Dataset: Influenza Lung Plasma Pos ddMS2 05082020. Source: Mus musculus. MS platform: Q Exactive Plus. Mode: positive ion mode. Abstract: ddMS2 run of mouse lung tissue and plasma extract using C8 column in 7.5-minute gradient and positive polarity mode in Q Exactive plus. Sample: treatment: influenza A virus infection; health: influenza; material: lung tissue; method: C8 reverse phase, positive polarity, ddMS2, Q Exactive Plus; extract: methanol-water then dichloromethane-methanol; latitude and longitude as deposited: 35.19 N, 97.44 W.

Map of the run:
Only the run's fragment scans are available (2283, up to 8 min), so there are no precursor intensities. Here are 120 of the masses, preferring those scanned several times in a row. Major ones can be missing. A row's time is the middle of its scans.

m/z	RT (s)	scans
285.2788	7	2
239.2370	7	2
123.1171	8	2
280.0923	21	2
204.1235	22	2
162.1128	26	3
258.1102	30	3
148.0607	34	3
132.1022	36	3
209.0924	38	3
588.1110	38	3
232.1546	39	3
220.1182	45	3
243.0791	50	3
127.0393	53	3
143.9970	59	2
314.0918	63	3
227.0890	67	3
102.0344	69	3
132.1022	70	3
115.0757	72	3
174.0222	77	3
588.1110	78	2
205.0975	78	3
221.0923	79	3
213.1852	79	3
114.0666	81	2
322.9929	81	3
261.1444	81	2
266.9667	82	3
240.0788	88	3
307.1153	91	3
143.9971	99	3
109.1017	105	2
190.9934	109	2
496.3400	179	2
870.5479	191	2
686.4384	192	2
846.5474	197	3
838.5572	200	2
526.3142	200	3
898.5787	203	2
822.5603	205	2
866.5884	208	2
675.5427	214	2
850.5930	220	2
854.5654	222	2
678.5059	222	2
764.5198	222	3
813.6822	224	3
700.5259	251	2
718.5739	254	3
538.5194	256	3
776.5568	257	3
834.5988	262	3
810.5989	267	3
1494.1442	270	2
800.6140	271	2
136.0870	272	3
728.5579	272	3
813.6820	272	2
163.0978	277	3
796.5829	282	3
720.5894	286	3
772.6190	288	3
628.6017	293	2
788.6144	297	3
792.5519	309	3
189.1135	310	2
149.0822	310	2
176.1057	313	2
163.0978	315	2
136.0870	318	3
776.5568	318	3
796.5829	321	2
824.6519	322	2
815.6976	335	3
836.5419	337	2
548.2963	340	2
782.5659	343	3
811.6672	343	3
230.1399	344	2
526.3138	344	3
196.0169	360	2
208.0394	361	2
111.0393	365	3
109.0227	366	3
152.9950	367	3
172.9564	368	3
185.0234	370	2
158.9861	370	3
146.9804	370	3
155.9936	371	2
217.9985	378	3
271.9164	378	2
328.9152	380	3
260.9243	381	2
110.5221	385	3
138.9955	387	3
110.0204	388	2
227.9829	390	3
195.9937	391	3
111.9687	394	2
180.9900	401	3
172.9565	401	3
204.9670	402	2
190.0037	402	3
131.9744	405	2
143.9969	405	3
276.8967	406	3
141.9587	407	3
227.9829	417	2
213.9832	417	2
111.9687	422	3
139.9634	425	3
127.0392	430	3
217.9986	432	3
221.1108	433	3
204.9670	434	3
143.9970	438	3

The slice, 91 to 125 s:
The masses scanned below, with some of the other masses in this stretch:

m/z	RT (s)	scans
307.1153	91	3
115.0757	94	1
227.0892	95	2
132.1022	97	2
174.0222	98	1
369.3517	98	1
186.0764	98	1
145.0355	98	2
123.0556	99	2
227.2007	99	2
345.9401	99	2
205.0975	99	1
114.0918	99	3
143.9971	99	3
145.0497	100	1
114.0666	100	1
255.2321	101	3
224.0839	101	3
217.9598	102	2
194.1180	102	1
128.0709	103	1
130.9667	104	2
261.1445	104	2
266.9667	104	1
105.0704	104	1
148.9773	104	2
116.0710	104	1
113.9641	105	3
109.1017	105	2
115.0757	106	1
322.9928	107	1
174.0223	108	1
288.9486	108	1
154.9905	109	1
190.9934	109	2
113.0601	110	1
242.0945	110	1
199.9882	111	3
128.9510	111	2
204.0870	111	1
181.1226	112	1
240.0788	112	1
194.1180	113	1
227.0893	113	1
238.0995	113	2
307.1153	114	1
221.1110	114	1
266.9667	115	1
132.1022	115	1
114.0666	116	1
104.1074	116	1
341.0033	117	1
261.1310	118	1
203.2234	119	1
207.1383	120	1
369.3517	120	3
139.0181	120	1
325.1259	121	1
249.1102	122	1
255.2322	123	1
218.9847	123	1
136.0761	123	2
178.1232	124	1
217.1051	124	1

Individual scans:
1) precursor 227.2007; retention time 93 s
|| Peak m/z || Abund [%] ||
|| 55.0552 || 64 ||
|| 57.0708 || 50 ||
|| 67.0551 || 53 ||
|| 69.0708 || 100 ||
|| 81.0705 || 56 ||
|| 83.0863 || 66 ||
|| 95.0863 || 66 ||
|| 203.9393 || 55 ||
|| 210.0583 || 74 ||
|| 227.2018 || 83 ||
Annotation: Ion formula C14H27O2+; adduct and structure open. Confidence 1.00.
Assigned peaks:
- m/z 55.0552 C4H7+ (C10H20O2 lost)
- m/z 57.0708 C4H9+ (C10H18O2 lost)
- m/z 67.0551 C5H7+ (C9H20O2 lost)
- m/z 69.0708 C5H9+ (C9H18O2 lost)
- m/z 81.0705 C6H9+ (C8H18O2 lost)
- m/z 83.0863 C6H11+ (C8H16O2 lost)
- m/z 95.0863 C7H11+ (C7H16O2 lost)
- m/z 227.2018 C14H27O2+ precursor

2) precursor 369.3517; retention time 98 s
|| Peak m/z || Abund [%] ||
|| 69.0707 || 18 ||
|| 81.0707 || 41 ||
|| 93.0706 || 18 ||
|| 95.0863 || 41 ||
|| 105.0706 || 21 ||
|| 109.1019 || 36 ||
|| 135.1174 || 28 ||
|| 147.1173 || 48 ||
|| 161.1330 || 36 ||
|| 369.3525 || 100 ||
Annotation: Ion formula C27H45+; adduct and structure open. Confidence 1.00.
Assigned peaks:
- m/z 69.0707 C5H9+
- m/z 81.0707 C6H9+
- m/z 93.0706 C7H9+
- m/z 95.0863 C7H11+
- m/z 105.0706 C8H9+
- m/z 109.1019 C8H13+
- m/z 135.1174 C10H15+
- m/z 147.1173 C11H15+
- m/z 161.1330 C12H17+
- m/z 369.3525 C27H45+ precursor

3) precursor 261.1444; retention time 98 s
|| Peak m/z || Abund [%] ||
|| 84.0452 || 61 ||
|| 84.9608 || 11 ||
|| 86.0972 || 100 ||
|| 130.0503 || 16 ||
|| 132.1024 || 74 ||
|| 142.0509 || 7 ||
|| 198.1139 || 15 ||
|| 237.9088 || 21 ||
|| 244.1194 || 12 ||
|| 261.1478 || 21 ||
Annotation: C11H20N2O5, seen as [M+H]+. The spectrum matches gamma-Glutamylleucine, CC(C)CC(N=C(O)CCC(N)C(=O)O)C(=O)O (MSI level 2). Isomers are not excluded. Class: Organic acids and derivatives > Carboxylic acids and derivatives.
Assigned peaks:
- m/z 84.0452 C4H6NO+ (C7H15NO4 lost)
- m/z 86.0972 C5H12N+ (C6H9NO5 lost)
- m/z 130.0503 C5H8NO3+ (C6H13NO2 lost)
- m/z 132.1024 C6H14NO2+ (C5H7NO3 lost)
- m/z 142.0509 C6H8NO3+ (C5H13NO2 lost)
- m/z 198.1139 C10H16NO3+ (CH5NO2 lost)
- m/z 244.1194 C11H18NO5+ (NH3 lost)
- m/z 261.1478 C11H21N2O5+ precursor

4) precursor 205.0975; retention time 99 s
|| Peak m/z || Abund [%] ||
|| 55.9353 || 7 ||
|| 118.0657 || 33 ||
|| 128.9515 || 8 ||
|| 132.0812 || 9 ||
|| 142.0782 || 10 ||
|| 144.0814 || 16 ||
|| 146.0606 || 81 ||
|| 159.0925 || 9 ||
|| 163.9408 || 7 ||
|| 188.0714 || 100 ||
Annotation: Formula C11H12N2O2, ion [M+H]+. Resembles Tryptophan (NC(Cc1c[nH]c2ccccc12)C(=O)O) but not peak for peak; possibly an isomer. The spectrum does not separate it from O=C(O)CNCc1c[nH]c2ccccc12.
Assigned peaks:
- m/z 118.0657 C8H8N+ (C3H5NO2 lost)
- m/z 132.0812 C9H10N+ (C2H3NO2 lost)
- m/z 144.0814 C10H10N+ (CH3NO2 lost)
- m/z 146.0606 C9H8NO+ (C2H5NO lost)
- m/z 159.0925 C10H11N2+ (CH2O2 lost)
- m/z 188.0714 C11H10NO2+ (NH3 lost)

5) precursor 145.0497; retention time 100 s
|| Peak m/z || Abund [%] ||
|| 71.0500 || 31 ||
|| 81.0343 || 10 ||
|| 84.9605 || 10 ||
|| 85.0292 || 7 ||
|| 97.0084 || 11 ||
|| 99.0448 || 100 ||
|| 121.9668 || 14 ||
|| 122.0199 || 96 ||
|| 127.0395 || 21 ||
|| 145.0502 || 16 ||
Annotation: Ion formula C6H9O4+; adduct and structure open. Confidence 0.99.
Assigned peaks:
- m/z 71.0500 C4H7O+ (C2H2O3 lost)
- m/z 81.0343 C5H5O+ (CH2O2 + H2O lost)
- m/z 85.0292 C4H5O2+ (C2H4O2 lost)
- m/z 99.0448 C5H7O2+ (CH2O2 lost)
- m/z 127.0395 C6H7O3+ (H2O lost)
- m/z 145.0502 C6H9O4+ precursor

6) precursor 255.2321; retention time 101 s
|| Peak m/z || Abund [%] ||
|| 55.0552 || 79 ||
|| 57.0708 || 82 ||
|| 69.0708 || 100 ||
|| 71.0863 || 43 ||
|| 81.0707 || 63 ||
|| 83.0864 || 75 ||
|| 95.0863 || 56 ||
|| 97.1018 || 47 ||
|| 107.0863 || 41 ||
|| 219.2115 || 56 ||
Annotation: Ion formula C16H31O2+; adduct and structure open. Confidence 1.00. Class: Fatty Acyls.
Assigned peaks:
- m/z 55.0552 C4H7+
- m/z 57.0708 C4H9+ (C12H22O2 lost)
- m/z 69.0708 C5H9+ (C11H22O2 lost)
- m/z 71.0863 C5H11+ (C11H20O2 lost)
- m/z 81.0707 C6H9+ (C10H22O2 lost)
- m/z 83.0864 C6H11+ (C10H20O2 lost)
- m/z 95.0863 C7H11+ (C9H20O2 lost)
- m/z 97.1018 C7H13+ (C9H18O2 lost)
- m/z 107.0863 C8H11+
- m/z 219.2115 C16H27+ (2 H2O lost)

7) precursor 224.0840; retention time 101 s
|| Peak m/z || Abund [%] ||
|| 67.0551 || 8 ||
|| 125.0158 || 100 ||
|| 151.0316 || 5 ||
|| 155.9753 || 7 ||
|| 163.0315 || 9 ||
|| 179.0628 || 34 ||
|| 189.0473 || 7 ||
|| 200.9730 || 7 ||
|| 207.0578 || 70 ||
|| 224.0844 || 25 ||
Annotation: Ion formula C12H15ClNO+; adduct and structure open. Confidence 1.00. Class: Benzene and substituted derivatives.
Assigned peaks:
- m/z 67.0551 C5H7+ (C7H8ClNO lost)
- m/z 125.0158 C7H6Cl+ (C5H9NO lost)
- m/z 151.0316 C9H8Cl+ (C3H7NO lost)
- m/z 163.0315 C10H8Cl+ (C2H7NO lost)
- m/z 179.0628 C11H12Cl+ (CH3NO lost)
- m/z 189.0473 C12H10Cl+ (H2O + NH3 lost)
- m/z 207.0578 C12H12ClO+ (NH3 lost)
- m/z 224.0844 C12H15ClNO+ precursor

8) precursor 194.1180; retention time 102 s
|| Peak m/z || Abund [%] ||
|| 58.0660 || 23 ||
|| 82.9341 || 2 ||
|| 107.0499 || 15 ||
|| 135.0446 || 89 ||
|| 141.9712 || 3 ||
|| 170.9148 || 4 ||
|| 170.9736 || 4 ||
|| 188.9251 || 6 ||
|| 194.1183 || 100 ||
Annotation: Ion C11H16NO2+, likely [M]+ of C11H16NO2; structure open. Confidence 0.86.
Assigned peaks:
- m/z 58.0660 C3H8N+ (C8H8O2 lost)
- m/z 107.0499 C7H7O+ (C4H9NO lost)
- m/z 135.0446 C8H7O2+ (C3H9N lost)
- m/z 194.1183 C11H16NO2+ precursor
Structure candidates for C11H16NO2 [M]+, most likely first:
- (4-carboxyphenyl)methyl-trimethylazanium, C[N+](C)(C)Cc1ccc(C(=O)O)cc1, p=57%
- (3-carboxyphenyl)methyl-trimethylazanium, C[N+](C)(C)Cc1cccc(C(=O)O)c1, p=6%
- other, p=37%

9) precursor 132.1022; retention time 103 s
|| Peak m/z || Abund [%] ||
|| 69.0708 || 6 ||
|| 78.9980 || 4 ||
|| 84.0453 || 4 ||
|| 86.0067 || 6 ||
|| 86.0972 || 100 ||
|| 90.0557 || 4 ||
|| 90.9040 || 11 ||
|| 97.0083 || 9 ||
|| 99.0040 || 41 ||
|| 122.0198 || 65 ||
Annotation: Ion C6H14NO2+, likely [M+H]+ of C6H13NO2; structure open. Much of the strong signal is not assigned to this ion.

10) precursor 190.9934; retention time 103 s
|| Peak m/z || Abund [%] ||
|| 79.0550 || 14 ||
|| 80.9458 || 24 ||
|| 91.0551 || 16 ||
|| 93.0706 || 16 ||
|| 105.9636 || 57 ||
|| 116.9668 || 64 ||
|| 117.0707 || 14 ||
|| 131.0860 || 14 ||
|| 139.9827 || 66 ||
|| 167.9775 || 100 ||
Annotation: Reads as inorganic or metal-containing ion. Confidence 0.80.

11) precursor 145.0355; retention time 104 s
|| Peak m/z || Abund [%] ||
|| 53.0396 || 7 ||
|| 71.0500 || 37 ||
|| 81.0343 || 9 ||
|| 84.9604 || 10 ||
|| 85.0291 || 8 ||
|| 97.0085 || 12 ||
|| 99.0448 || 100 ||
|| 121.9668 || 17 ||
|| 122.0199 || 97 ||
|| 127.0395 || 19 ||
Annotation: Formula: undetermined. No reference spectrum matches.

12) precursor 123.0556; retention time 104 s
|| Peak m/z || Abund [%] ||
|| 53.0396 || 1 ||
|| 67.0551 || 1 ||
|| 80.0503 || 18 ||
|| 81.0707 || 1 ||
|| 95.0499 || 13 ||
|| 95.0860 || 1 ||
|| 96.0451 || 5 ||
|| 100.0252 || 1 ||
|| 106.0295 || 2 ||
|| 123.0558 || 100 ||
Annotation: Tentatively Nicotinamide, NC(=O)c1cccnc1 or a related isomer (C6H6N2O, [M+H]+). Confidence 0.68. Class: Pyridines and derivatives.
Assigned peaks:
- m/z 53.0396 C4H5+ (C2H2N2O lost)
- m/z 67.0551 C5H7+ (CN2O lost)
- m/z 80.0503 C5H6N+ (HNCO lost)
- m/z 96.0451 C5H6NO+ (HCN lost)
- m/z 106.0295 C6H4NO+ (NH3 lost)
- m/z 123.0558 C6H7N2O+ precursor
Structure candidates for C6H6N2O [M+H]+, most likely first:
- Nicotinamide, NC(=O)c1cccnc1, p=48%
- other, p=52%

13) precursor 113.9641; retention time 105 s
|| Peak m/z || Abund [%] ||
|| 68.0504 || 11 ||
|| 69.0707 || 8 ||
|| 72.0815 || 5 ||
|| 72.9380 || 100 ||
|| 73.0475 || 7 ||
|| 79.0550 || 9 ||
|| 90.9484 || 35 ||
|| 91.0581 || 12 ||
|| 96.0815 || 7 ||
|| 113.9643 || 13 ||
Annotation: Likely iron adduct ion: FeC2H4NO+. Confidence 0.97.

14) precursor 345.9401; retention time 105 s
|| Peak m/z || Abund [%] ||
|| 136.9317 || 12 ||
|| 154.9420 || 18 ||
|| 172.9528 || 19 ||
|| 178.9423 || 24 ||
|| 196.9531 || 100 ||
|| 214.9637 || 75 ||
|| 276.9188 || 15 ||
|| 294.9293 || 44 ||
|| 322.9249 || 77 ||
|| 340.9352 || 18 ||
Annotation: Reads as inorganic or metal-containing ion. Confidence 0.80.

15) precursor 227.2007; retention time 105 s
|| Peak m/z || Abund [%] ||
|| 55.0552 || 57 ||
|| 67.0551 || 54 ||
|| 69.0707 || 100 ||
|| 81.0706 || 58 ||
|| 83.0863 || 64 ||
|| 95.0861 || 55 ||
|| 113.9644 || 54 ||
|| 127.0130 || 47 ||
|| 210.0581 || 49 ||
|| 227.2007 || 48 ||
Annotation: Ion formula C14H27O2+; adduct and structure open. Confidence 1.00.
Assigned peaks:
- m/z 55.0552 C4H7+ (C10H20O2 lost)
- m/z 67.0551 C5H7+ (C9H20O2 lost)
- m/z 69.0707 C5H9+ (C9H18O2 lost)
- m/z 81.0706 C6H9+ (C8H18O2 lost)
- m/z 83.0863 C6H11+ (C8H16O2 lost)
- m/z 95.0861 C7H11+ (C7H16O2 lost)
- m/z 227.2007 C14H27O2+ precursor

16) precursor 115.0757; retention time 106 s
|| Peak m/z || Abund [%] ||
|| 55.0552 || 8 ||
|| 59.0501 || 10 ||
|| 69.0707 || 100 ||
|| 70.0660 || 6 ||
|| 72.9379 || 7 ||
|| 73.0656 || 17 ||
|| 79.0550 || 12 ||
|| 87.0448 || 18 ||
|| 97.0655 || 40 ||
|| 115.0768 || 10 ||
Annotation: Ion C6H11O2+, likely [M+H]+ of C6H10O2; structure open. Confidence 0.97. Class: Lactones.
Assigned peaks:
- m/z 55.0552 C4H7+ (C2H4O2 lost)
- m/z 59.0501 C3H7O+ (C3H4O lost)
- m/z 69.0707 C5H9+ (CH2O2 lost)
- m/z 73.0656 C4H9O+ (C2H2O lost)
- m/z 79.0550 C6H7+ (2 H2O lost)
- m/z 87.0448 C4H7O2+ (C2H4 lost)
- m/z 97.0655 C6H9O+ (H2O lost)
- m/z 115.0768 C6H11O2+ precursor

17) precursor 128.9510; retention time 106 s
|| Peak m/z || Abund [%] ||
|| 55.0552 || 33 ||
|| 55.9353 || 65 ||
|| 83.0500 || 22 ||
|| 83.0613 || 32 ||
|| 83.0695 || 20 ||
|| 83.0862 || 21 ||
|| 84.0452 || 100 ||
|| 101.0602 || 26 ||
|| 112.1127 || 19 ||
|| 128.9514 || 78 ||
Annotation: Formula: undetermined. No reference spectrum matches.

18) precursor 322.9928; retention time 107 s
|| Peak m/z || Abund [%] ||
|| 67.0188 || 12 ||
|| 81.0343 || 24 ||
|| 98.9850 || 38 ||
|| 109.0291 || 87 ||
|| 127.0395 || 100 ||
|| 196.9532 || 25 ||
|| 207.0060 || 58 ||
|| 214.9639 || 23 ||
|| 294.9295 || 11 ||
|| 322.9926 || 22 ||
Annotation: Ion formula C6H13O11P2+; adduct and structure open. Confidence 1.00. Class: Organooxygen compounds.
Assigned peaks:
- m/z 67.0188 C4H3O+
- m/z 81.0343 C5H5O+
- m/z 98.9850 H4O4P+
- m/z 109.0291 C6H5O2+
- m/z 127.0395 C6H7O3+
- m/z 322.9926 C6H13O11P2+ precursor

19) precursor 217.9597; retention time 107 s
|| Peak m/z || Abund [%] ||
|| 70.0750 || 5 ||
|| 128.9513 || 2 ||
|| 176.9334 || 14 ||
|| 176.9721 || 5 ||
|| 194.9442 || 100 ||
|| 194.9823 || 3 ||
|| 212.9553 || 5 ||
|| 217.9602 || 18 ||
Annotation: Reads as inorganic or metal-containing ion. Confidence 0.80.

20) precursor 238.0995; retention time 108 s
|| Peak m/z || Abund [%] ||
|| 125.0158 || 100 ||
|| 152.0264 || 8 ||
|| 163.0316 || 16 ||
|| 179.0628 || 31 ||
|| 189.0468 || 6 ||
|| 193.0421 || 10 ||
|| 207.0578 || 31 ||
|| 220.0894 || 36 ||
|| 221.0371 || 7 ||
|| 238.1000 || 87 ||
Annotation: Level 2: Ketamine | C13H16ClNO | [M+H]+ | CNC1(c2ccccc2Cl)CCCCC1=O.
Assigned peaks:
- m/z 125.0158 C7H6Cl+ chlorobenzyl
- m/z 152.0264 C8H7ClN+ (C5H10O lost)
- m/z 163.0316 C10H8Cl+ (C3H9NO lost)
- m/z 179.0628 C11H12Cl+ (C2H5NO lost)
- m/z 189.0468 C12H10Cl+
- m/z 207.0578 C12H12ClO+ (CH5N lost)
- m/z 220.0894 C13H15ClN+ (H2O lost)
- m/z 238.1000 C13H17ClNO+ precursor

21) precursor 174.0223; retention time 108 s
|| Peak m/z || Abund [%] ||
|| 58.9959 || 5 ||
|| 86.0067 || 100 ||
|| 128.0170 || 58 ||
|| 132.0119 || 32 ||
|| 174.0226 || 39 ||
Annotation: Ion C6H8NO3S+, likely [M+H]+ of C6H7NO3S; structure open. Confidence 0.78.
Assigned peaks:
- m/z 58.9959 C2H3S+ (C4H5NO3 lost)
- m/z 86.0067 C3H4NS+ (C3H4O3 lost)
- m/z 128.0170 C5H6NOS+ (CH2O2 lost)
- m/z 132.0119 C4H6NO2S+ (C2H2O lost)
- m/z 174.0226 C6H8NO3S+ precursor
Structure candidates for C6H7NO3S [M+H]+, most likely first:
- CC(=O)C1=NC(C(=O)O)CS1 (in silico), p=21%
- 7-oxo-4-thia-1-azabicyclo[3.2.0]heptane-2-carboxylic acid, O=C(O)C1CSC2CC(=O)N21, p=7%
- other, p=72%

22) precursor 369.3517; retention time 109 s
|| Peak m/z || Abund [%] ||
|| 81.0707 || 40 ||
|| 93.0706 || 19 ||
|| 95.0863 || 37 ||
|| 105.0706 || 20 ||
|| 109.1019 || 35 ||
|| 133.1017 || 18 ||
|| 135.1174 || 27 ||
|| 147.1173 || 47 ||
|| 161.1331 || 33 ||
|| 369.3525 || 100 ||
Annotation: Ion formula C27H45+; adduct and structure open. Confidence 1.00. Class: Steroids and steroid derivatives.
Assigned peaks:
- m/z 81.0707 C6H9+
- m/z 93.0706 C7H9+
- m/z 95.0863 C7H11+
- m/z 105.0706 C8H9+
- m/z 109.1019 C8H13+
- m/z 133.1017 C10H13+
- m/z 135.1174 C10H15+
- m/z 147.1173 C11H15+
- m/z 161.1331 C12H17+
- m/z 369.3525 C27H45+ precursor

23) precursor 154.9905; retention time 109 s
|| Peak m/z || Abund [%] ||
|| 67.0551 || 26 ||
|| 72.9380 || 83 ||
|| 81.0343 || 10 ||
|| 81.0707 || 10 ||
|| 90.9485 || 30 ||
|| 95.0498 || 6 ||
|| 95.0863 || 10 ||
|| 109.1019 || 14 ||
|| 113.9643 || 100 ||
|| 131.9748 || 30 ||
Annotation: Likely iron adduct ion: FeC4H7N2O+. Confidence 0.94.

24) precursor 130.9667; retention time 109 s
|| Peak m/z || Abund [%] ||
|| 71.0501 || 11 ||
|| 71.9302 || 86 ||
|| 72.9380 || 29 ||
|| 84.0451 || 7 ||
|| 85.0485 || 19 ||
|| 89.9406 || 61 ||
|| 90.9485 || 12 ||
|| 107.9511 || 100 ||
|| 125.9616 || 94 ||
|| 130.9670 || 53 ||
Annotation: Reads as inorganic or metal-containing ion. Confidence 0.80.

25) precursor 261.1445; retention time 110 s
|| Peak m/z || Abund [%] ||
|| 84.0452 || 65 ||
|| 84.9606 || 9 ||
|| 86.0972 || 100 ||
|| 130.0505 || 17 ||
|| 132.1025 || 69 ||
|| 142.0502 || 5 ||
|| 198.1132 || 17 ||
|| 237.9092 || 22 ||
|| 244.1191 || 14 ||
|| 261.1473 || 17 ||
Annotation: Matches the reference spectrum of gamma-Glutamylleucine. Formula C11H20N2O5, ion [M+H]+, structure OC(=O)C(N)CCC(O)=NC(CC(C)C)C(=O)O. No standard was run, so an isomer is possible. Class: Organic acids and derivatives / Carboxylic acids and derivatives.
Assigned peaks:
- m/z 84.0452 C4H6NO+ (C7H15NO4 lost)
- m/z 86.0972 C5H12N+ (C6H9NO5 lost)
- m/z 130.0505 C5H8NO3+ (C6H13NO2 lost)
- m/z 132.1025 C6H14NO2+ (C5H7NO3 lost)
- m/z 142.0502 C6H8NO3+ (C5H13NO2 lost)
- m/z 198.1132 C10H16NO3+ (CH5NO2 lost)
- m/z 244.1191 C11H18NO5+ (NH3 lost)
- m/z 261.1473 C11H21N2O5+ precursor

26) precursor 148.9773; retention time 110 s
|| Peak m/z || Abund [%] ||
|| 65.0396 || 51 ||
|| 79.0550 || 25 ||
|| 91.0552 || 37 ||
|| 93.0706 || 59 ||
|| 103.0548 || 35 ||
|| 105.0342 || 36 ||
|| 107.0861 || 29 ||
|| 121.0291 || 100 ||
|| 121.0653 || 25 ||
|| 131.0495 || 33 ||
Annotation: Formula: undetermined. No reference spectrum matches.

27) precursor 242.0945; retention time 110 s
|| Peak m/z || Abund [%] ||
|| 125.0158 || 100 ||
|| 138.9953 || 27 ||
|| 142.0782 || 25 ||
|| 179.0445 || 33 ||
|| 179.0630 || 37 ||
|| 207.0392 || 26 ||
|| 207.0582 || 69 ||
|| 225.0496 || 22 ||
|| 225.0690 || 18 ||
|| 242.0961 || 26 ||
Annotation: Ion C12H17ClNO2+, likely [M+NH4]+ of C12H13ClO2; structure open. Confidence 0.94.
Assigned peaks:
- m/z 125.0158 C7H6Cl+ (C5H11NO2 lost)
- m/z 138.9953 C7H4ClO+ (C5H13NO lost)
- m/z 142.0782 C11H10+•
- m/z 179.0630 C11H12Cl+ (CH5NO2 lost)
- m/z 207.0582 C12H12ClO+ (H2O + NH3 lost)
- m/z 225.0690 C12H14ClO2+ (NH3 lost)
- m/z 242.0961 C12H17ClNO2+ precursor
Structure candidates for C12H13ClO2 [M+NH4]+, most likely first:
- 2-(2-chlorophenyl)-2-hydroxycyclohexan-1-one, O=C1CCCCC1(O)c1ccccc1Cl, p=40%
- other, p=60%

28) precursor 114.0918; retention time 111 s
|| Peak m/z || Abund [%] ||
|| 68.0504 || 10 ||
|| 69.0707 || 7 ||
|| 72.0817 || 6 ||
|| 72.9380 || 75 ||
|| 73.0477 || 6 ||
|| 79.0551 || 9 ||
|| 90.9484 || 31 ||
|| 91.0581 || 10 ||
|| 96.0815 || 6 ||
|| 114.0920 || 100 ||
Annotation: Ion C6H12NO+, likely [M+H]+ of C6H11NO; structure open.

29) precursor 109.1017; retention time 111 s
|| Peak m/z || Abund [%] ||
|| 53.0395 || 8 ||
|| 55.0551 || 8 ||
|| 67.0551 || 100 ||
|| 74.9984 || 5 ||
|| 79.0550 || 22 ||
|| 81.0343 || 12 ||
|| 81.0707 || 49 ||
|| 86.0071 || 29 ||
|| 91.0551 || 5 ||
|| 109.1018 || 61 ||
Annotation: Ion formula probably C8H13+. Confidence 0.63.
Assigned peaks:
- m/z 53.0395 C4H5+ (C4H8 lost)
- m/z 55.0551 C4H7+ (C4H6 lost)
- m/z 67.0551 C5H7+ (C3H6 lost)
- m/z 79.0550 C6H7+ (C2H6 lost)
- m/z 81.0707 C6H9+ (C2H4 lost)
- m/z 109.1018 C8H13+ precursor

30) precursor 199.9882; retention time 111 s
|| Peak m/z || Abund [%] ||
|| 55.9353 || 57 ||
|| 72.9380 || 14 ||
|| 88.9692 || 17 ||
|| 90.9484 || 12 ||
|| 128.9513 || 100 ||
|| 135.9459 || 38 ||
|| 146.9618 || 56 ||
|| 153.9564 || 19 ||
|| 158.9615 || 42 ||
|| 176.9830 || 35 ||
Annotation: Reads as inorganic or metal-containing ion. Confidence 0.80.

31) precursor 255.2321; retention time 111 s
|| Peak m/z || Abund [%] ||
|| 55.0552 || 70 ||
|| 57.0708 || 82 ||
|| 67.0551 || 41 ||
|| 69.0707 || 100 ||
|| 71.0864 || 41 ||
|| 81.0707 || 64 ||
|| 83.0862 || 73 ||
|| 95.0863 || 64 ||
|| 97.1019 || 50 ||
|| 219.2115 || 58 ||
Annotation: Ion formula C16H31O2+; adduct and structure open. Confidence 1.00. Class: Fatty Acyls.
Assigned peaks:
- m/z 55.0552 C4H7+
- m/z 57.0708 C4H9+ (C12H22O2 lost)
- m/z 67.0551 C5H7+ (C11H24O2 lost)
- m/z 69.0707 C5H9+ (C11H22O2 lost)
- m/z 71.0864 C5H11+ (C11H20O2 lost)
- m/z 81.0707 C6H9+ (C10H22O2 lost)
- m/z 83.0862 C6H11+ (C10H20O2 lost)
- m/z 95.0863 C7H11+ (C9H20O2 lost)
- m/z 97.1019 C7H13+ (C9H18O2 lost)
- m/z 219.2115 C16H27+ (2 H2O lost)

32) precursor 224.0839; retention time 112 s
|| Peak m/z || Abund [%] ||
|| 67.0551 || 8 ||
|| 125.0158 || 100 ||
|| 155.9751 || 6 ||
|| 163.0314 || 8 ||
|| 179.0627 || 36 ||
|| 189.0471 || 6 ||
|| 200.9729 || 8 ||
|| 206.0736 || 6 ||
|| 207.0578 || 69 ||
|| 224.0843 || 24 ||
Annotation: Ion formula C12H15ClNO+; adduct and structure open. Confidence 1.00. Class: Benzene and substituted derivatives.
Assigned peaks:
- m/z 67.0551 C5H7+ (C7H8ClNO lost)
- m/z 125.0158 C7H6Cl+ (C5H9NO lost)
- m/z 163.0314 C10H8Cl+ (C2H7NO lost)
- m/z 179.0627 C11H12Cl+ (CH3NO lost)
- m/z 189.0471 C12H10Cl+ (H2O + NH3 lost)
- m/z 206.0736 C12H13ClN+ (H2O lost)
- m/z 207.0578 C12H12ClO+ (NH3 lost)
- m/z 224.0843 C12H15ClNO+ precursor

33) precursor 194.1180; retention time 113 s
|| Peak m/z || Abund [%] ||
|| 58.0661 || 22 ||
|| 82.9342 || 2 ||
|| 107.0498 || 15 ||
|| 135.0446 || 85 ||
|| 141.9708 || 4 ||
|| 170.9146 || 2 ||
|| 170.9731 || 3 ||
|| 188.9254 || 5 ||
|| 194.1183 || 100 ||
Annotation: Ion C11H16NO2+, likely [M]+ of C11H16NO2; structure open. Confidence 0.87.
Assigned peaks:
- m/z 58.0661 C3H8N+ (C8H8O2 lost)
- m/z 107.0498 C7H7O+ (C4H9NO lost)
- m/z 135.0446 C8H7O2+ (C3H9N lost)
- m/z 194.1183 C11H16NO2+ precursor
Structure candidates for C11H16NO2 [M]+, most likely first:
- (4-carboxyphenyl)methyl-trimethylazanium, C[N+](C)(C)Cc1ccc(C(=O)O)cc1, p=57%
- (3-carboxyphenyl)methyl-trimethylazanium, C[N+](C)(C)Cc1cccc(C(=O)O)c1, p=6%
- other, p=37%

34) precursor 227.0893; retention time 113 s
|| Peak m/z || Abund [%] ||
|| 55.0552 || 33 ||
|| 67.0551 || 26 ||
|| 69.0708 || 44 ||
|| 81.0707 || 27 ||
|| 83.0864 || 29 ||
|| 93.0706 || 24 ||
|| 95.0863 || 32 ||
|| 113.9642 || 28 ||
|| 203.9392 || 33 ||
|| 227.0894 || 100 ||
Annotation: Ion formula probably C9H16NaO5+. This spectrum alone may not be enough to confirm it. Confidence 0.77.
Assigned peaks:
- m/z 55.0552 C4H7+ (C5H9NaO5 lost)
- m/z 67.0551 C5H7+ (C4H9NaO5 lost)
- m/z 69.0708 C5H9+ (C4H7NaO5 lost)
- m/z 81.0707 C6H9+ (C3H7NaO5 lost)
- m/z 83.0864 C6H11+ (C3H5NaO5 lost)
- m/z 93.0706 C7H9+
- m/z 95.0863 C7H11+ (C2H5NaO5 lost)
- m/z 227.0894 C9H16NaO5+ precursor

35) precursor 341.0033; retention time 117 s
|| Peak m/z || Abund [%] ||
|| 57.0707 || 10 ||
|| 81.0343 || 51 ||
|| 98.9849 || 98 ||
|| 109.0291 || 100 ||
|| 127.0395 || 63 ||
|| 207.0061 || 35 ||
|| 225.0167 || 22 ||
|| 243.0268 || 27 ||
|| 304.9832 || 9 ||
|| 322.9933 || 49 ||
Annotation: Ion C6H15O12P2+, likely [M+H]+ of C6H14O12P2; structure open. Confidence 1.00. Class: Organooxygen compounds.
Assigned peaks:
- m/z 57.0707 C4H9+
- m/z 81.0343 C5H5O+
- m/z 98.9849 H4O4P+
- m/z 109.0291 C6H5O2+
- m/z 127.0395 C6H7O3+
- m/z 243.0268 C6H12O8P+ (H3PO4 lost)
- m/z 304.9832 C6H11O10P2+ (2 H2O lost)
- m/z 322.9933 C6H13O11P2+ (H2O lost)
Structure candidates for C6H14O12P2 [M+H]+, most likely first:
- 1,6-di-O-phosphono-fructose, O=C(COP(=O)(O)O)C(O)C(O)C(O)COP(=O)(O)O, p=16%
- Fosfructose, O=P(O)(O)OCC1OC(O)(COP(=O)(O)O)C(O)C1O, p=14%
- 1D-Myo-inositol 1,3-bisphosphate, O=P(O)(O)OC1C(O)C(O)C(O)C(OP(=O)(O)O)C1O, p=9%
- Glucose-1,6-diphosphate, O=P(O)(O)OCC1OC(OP(=O)(O)O)C(O)C(O)C1O, p=7%
- O=P(O)(O)OCC1OC(O)C(OP(=O)(O)O)C(O)C1O (in silico), p=4%
- other, p=50%

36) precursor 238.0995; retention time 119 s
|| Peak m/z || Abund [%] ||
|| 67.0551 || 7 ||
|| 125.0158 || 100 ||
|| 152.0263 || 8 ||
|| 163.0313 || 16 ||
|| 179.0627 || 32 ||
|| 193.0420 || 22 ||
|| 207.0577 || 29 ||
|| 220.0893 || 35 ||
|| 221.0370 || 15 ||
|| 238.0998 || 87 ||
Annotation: Ketamine, C13H16ClNO, [M+H]+, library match (level 2). SMILES CNC1(c2ccccc2Cl)CCCCC1=O. Compound class: Benzenoids > Benzene and substituted derivatives.
Assigned peaks:
- m/z 67.0551 C5H7+ (C8H10ClNO lost)
- m/z 125.0158 C7H6Cl+ chlorobenzyl
- m/z 152.0263 C8H7ClN+ (C5H10O lost)
- m/z 163.0313 C10H8Cl+ (C3H9NO lost)
- m/z 179.0627 C11H12Cl+ (C2H5NO lost)
- m/z 207.0577 C12H12ClO+ (CH5N lost)
- m/z 220.0893 C13H15ClN+ (H2O lost)
- m/z 238.0998 C13H17ClNO+ precursor

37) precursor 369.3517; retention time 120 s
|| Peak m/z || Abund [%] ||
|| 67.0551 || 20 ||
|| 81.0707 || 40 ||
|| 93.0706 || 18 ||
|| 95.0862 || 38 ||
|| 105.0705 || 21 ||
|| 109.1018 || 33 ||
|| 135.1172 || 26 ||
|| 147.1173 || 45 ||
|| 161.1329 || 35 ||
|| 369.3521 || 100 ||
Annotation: Ion formula C27H45+; adduct and structure open. Confidence 1.00.
Assigned peaks:
- m/z 67.0551 C5H7+
- m/z 81.0707 C6H9+
- m/z 93.0706 C7H9+
- m/z 95.0862 C7H11+
- m/z 105.0705 C8H9+
- m/z 109.1018 C8H13+
- m/z 135.1172 C10H15+
- m/z 147.1173 C11H15+
- m/z 161.1329 C12H17+
- m/z 369.3521 C27H45+ precursor

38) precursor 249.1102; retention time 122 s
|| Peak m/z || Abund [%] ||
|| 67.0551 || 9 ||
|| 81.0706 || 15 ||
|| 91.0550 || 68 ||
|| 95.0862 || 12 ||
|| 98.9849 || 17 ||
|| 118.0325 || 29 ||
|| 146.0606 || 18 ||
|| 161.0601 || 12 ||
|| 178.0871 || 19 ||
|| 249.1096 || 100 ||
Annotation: Fragments with one fitting formula: 95.0862 C7H11+, 91.0550 C7H7+, 81.0706 C6H9+, 67.0551 C5H7+. Formula: undetermined. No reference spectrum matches.

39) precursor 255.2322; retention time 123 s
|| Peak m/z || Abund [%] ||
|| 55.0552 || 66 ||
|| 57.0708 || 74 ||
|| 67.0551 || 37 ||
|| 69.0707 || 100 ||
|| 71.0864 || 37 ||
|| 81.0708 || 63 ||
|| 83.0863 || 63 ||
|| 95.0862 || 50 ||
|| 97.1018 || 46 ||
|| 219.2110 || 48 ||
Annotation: Ion formula C16H31O2+; adduct and structure open. Confidence 1.00.
Assigned peaks:
- m/z 55.0552 C4H7+
- m/z 57.0708 C4H9+ (C12H22O2 lost)
- m/z 67.0551 C5H7+ (C11H24O2 lost)
- m/z 69.0707 C5H9+ (C11H22O2 lost)
- m/z 71.0864 C5H11+ (C11H20O2 lost)
- m/z 81.0708 C6H9+ (C10H22O2 lost)
- m/z 83.0863 C6H11+ (C10H20O2 lost)
- m/z 95.0862 C7H11+ (C9H20O2 lost)
- m/z 97.1018 C7H13+ (C9H18O2 lost)
- m/z 219.2110 C16H27+ (2 H2O lost)

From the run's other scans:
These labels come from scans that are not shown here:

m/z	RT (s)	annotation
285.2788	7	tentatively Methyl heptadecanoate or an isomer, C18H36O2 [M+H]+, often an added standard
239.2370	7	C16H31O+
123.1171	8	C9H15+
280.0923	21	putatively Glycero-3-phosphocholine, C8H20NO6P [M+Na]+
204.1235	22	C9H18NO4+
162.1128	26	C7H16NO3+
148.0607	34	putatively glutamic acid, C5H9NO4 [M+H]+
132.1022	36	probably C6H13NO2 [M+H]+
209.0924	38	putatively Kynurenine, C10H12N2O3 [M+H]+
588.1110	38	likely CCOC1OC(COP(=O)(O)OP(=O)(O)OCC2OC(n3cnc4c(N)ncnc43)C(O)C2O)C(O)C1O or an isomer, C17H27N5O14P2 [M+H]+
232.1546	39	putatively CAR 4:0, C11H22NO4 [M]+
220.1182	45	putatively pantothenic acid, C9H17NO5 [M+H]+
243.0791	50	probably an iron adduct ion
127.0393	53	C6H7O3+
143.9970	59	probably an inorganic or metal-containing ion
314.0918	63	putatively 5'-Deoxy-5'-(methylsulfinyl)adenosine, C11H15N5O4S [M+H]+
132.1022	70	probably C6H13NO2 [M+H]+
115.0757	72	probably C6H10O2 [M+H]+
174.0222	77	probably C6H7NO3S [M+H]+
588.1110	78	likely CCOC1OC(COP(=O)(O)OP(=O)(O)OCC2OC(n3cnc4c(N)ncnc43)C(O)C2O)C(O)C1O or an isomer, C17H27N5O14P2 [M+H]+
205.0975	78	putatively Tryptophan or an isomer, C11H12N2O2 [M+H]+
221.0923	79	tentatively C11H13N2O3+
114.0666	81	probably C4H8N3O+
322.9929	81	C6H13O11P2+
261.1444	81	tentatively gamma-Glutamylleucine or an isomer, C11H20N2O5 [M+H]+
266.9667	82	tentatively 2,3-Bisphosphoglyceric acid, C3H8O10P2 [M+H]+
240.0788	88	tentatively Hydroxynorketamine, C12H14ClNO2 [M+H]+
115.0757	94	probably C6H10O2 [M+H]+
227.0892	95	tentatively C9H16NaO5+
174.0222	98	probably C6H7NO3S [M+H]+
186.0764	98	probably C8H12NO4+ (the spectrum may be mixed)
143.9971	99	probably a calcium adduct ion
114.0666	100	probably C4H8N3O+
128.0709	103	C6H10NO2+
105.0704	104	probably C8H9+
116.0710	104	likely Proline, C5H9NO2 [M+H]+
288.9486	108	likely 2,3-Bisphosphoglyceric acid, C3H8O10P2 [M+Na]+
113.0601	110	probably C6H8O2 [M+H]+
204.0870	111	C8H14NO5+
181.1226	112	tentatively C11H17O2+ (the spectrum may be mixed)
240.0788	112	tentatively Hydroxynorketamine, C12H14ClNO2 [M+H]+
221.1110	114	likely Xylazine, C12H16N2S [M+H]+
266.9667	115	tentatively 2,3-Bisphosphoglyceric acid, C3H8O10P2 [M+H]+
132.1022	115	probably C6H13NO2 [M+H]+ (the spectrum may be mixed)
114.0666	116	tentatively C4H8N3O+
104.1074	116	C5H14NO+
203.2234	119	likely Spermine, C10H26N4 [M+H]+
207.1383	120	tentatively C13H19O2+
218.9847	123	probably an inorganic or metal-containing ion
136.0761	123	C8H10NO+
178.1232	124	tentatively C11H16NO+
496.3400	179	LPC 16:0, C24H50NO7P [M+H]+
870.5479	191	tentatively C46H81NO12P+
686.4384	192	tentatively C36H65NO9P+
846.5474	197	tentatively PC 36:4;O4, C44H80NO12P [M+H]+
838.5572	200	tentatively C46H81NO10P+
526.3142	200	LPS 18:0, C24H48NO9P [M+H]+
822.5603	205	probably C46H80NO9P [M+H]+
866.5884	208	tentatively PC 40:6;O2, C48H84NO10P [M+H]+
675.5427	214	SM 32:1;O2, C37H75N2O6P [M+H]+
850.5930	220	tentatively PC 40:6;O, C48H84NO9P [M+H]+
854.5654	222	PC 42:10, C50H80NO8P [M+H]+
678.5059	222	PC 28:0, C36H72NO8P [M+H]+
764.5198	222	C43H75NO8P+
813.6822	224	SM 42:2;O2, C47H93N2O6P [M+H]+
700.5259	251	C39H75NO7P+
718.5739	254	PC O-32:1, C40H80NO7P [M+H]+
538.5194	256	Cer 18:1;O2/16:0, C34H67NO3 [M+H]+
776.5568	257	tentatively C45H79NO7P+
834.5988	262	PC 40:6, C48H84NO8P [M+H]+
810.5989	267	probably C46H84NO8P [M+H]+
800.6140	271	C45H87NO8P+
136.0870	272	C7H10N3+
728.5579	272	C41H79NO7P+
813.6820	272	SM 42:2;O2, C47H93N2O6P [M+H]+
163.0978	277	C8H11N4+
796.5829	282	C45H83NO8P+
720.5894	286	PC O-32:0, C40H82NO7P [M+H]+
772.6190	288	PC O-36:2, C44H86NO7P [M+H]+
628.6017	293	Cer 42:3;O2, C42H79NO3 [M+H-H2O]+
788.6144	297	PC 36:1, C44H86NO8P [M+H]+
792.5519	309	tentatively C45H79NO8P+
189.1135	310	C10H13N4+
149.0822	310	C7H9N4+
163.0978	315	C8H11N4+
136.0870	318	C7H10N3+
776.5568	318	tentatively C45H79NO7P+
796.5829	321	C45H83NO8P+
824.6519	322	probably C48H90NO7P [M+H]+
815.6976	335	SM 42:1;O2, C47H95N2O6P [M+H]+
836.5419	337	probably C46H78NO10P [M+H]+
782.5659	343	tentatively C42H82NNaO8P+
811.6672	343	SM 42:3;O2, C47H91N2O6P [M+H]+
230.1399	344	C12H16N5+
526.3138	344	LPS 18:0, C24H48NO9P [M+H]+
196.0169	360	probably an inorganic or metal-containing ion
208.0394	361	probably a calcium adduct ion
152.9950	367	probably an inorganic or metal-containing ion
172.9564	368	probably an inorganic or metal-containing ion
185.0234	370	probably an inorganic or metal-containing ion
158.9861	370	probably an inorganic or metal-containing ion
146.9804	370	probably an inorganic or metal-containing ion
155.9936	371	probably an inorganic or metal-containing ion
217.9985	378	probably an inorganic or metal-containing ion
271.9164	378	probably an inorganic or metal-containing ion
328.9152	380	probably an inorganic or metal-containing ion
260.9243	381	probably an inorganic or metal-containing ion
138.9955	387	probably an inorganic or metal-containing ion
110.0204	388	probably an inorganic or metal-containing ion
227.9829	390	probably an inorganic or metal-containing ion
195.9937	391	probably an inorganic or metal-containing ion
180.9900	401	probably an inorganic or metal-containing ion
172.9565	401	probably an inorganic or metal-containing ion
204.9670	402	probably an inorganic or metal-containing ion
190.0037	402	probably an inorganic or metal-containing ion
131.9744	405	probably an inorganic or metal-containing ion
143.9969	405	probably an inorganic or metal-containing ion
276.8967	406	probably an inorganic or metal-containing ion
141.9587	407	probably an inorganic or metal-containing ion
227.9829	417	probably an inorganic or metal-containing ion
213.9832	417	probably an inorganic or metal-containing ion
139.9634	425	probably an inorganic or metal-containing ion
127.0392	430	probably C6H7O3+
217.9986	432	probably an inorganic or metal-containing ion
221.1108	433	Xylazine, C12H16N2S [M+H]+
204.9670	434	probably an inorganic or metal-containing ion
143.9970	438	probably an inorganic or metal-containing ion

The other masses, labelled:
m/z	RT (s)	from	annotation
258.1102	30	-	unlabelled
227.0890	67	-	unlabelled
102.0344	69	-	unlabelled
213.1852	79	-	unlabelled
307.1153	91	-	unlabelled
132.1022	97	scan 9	probably C6H13NO2 [M+H]+ (the spectrum may be mixed)
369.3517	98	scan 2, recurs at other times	C27H45+ (perhaps background, or a peak's tail)
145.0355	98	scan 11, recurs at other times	unlabelled (perhaps background, or a peak's tail)
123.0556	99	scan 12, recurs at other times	tentatively Nicotinamide or an isomer, C6H6N2O [M+H]+ (perhaps background, or a peak's tail)
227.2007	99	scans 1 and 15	C14H27O2+
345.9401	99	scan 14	probably an inorganic or metal-containing ion
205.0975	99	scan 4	tentatively Tryptophan or an isomer, C11H12N2O2 [M+H]+
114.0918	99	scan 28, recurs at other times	probably C6H11NO [M+H]+ (perhaps background, or a peak's tail)
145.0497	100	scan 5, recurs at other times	C6H9O4+ (perhaps background, or a peak's tail)
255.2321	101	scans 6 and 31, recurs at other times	C16H31O2+ (perhaps background, or a peak's tail)
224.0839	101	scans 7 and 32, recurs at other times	C12H15ClNO+ (perhaps background, or a peak's tail)
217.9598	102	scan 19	probably an inorganic or metal-containing ion
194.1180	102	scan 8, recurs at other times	probably C11H16NO2 [M]+ (perhaps background, or a peak's tail)
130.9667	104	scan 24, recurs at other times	probably an inorganic or metal-containing ion (perhaps background, or a peak's tail)
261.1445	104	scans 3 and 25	putatively gamma-Glutamylleucine or an isomer, C11H20N2O5 [M+H]+
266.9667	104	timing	probably [M+H]+ of the molecule that gives 288.9486 (likely 2,3-Bisphosphoglyceric acid)
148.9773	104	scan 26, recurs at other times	unlabelled (perhaps background, or a peak's tail)
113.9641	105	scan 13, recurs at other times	probably an iron adduct ion (perhaps background, or a peak's tail)
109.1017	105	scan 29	tentatively C8H13+
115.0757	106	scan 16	probably C6H10O2 [M+H]+
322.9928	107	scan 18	C6H13O11P2+
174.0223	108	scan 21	probably C6H7NO3S [M+H]+
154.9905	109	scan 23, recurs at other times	probably an iron adduct ion (perhaps background, or a peak's tail)
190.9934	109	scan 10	probably an inorganic or metal-containing ion
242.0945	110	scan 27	probably C12H13ClO2 [M+NH4]+
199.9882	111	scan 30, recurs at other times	probably an inorganic or metal-containing ion (perhaps background, or a peak's tail)
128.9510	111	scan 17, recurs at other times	unlabelled (perhaps background, or a peak's tail)
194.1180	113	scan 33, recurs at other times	probably C11H16NO2 [M]+ (perhaps background, or a peak's tail)
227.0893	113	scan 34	tentatively C9H16NaO5+
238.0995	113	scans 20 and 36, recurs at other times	putatively Ketamine, C13H16ClNO [M+H]+ (perhaps background, or a peak's tail)
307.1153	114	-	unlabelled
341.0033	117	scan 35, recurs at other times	probably C6H14O12P2 [M+H]+ (perhaps background, or a peak's tail)
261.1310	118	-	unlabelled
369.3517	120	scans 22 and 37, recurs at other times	C27H45+ (perhaps background, or a peak's tail)
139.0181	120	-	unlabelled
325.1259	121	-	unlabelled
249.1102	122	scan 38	unlabelled
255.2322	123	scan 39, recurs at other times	C16H31O2+ (perhaps background, or a peak's tail)
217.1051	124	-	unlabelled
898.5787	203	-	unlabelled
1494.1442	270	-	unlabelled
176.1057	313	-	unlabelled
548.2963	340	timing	probably [M+Na]+ of the molecule that gives 526.3138 (LPS 18:0)
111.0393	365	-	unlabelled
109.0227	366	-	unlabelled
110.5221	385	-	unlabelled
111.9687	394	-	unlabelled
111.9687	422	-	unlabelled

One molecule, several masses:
- At 108 s, 2 masses probably come from one molecule, likely 2,3-Bisphosphoglyceric acid (C3H8O10P2): 288.9486 [M+Na]+ and 266.9667 [M+H]+.
- At 344 s, 2 masses probably come from one molecule, LPS 18:0 (C24H48NO9P): 526.3138 [M+H]+ and 548.2963 [M+Na]+.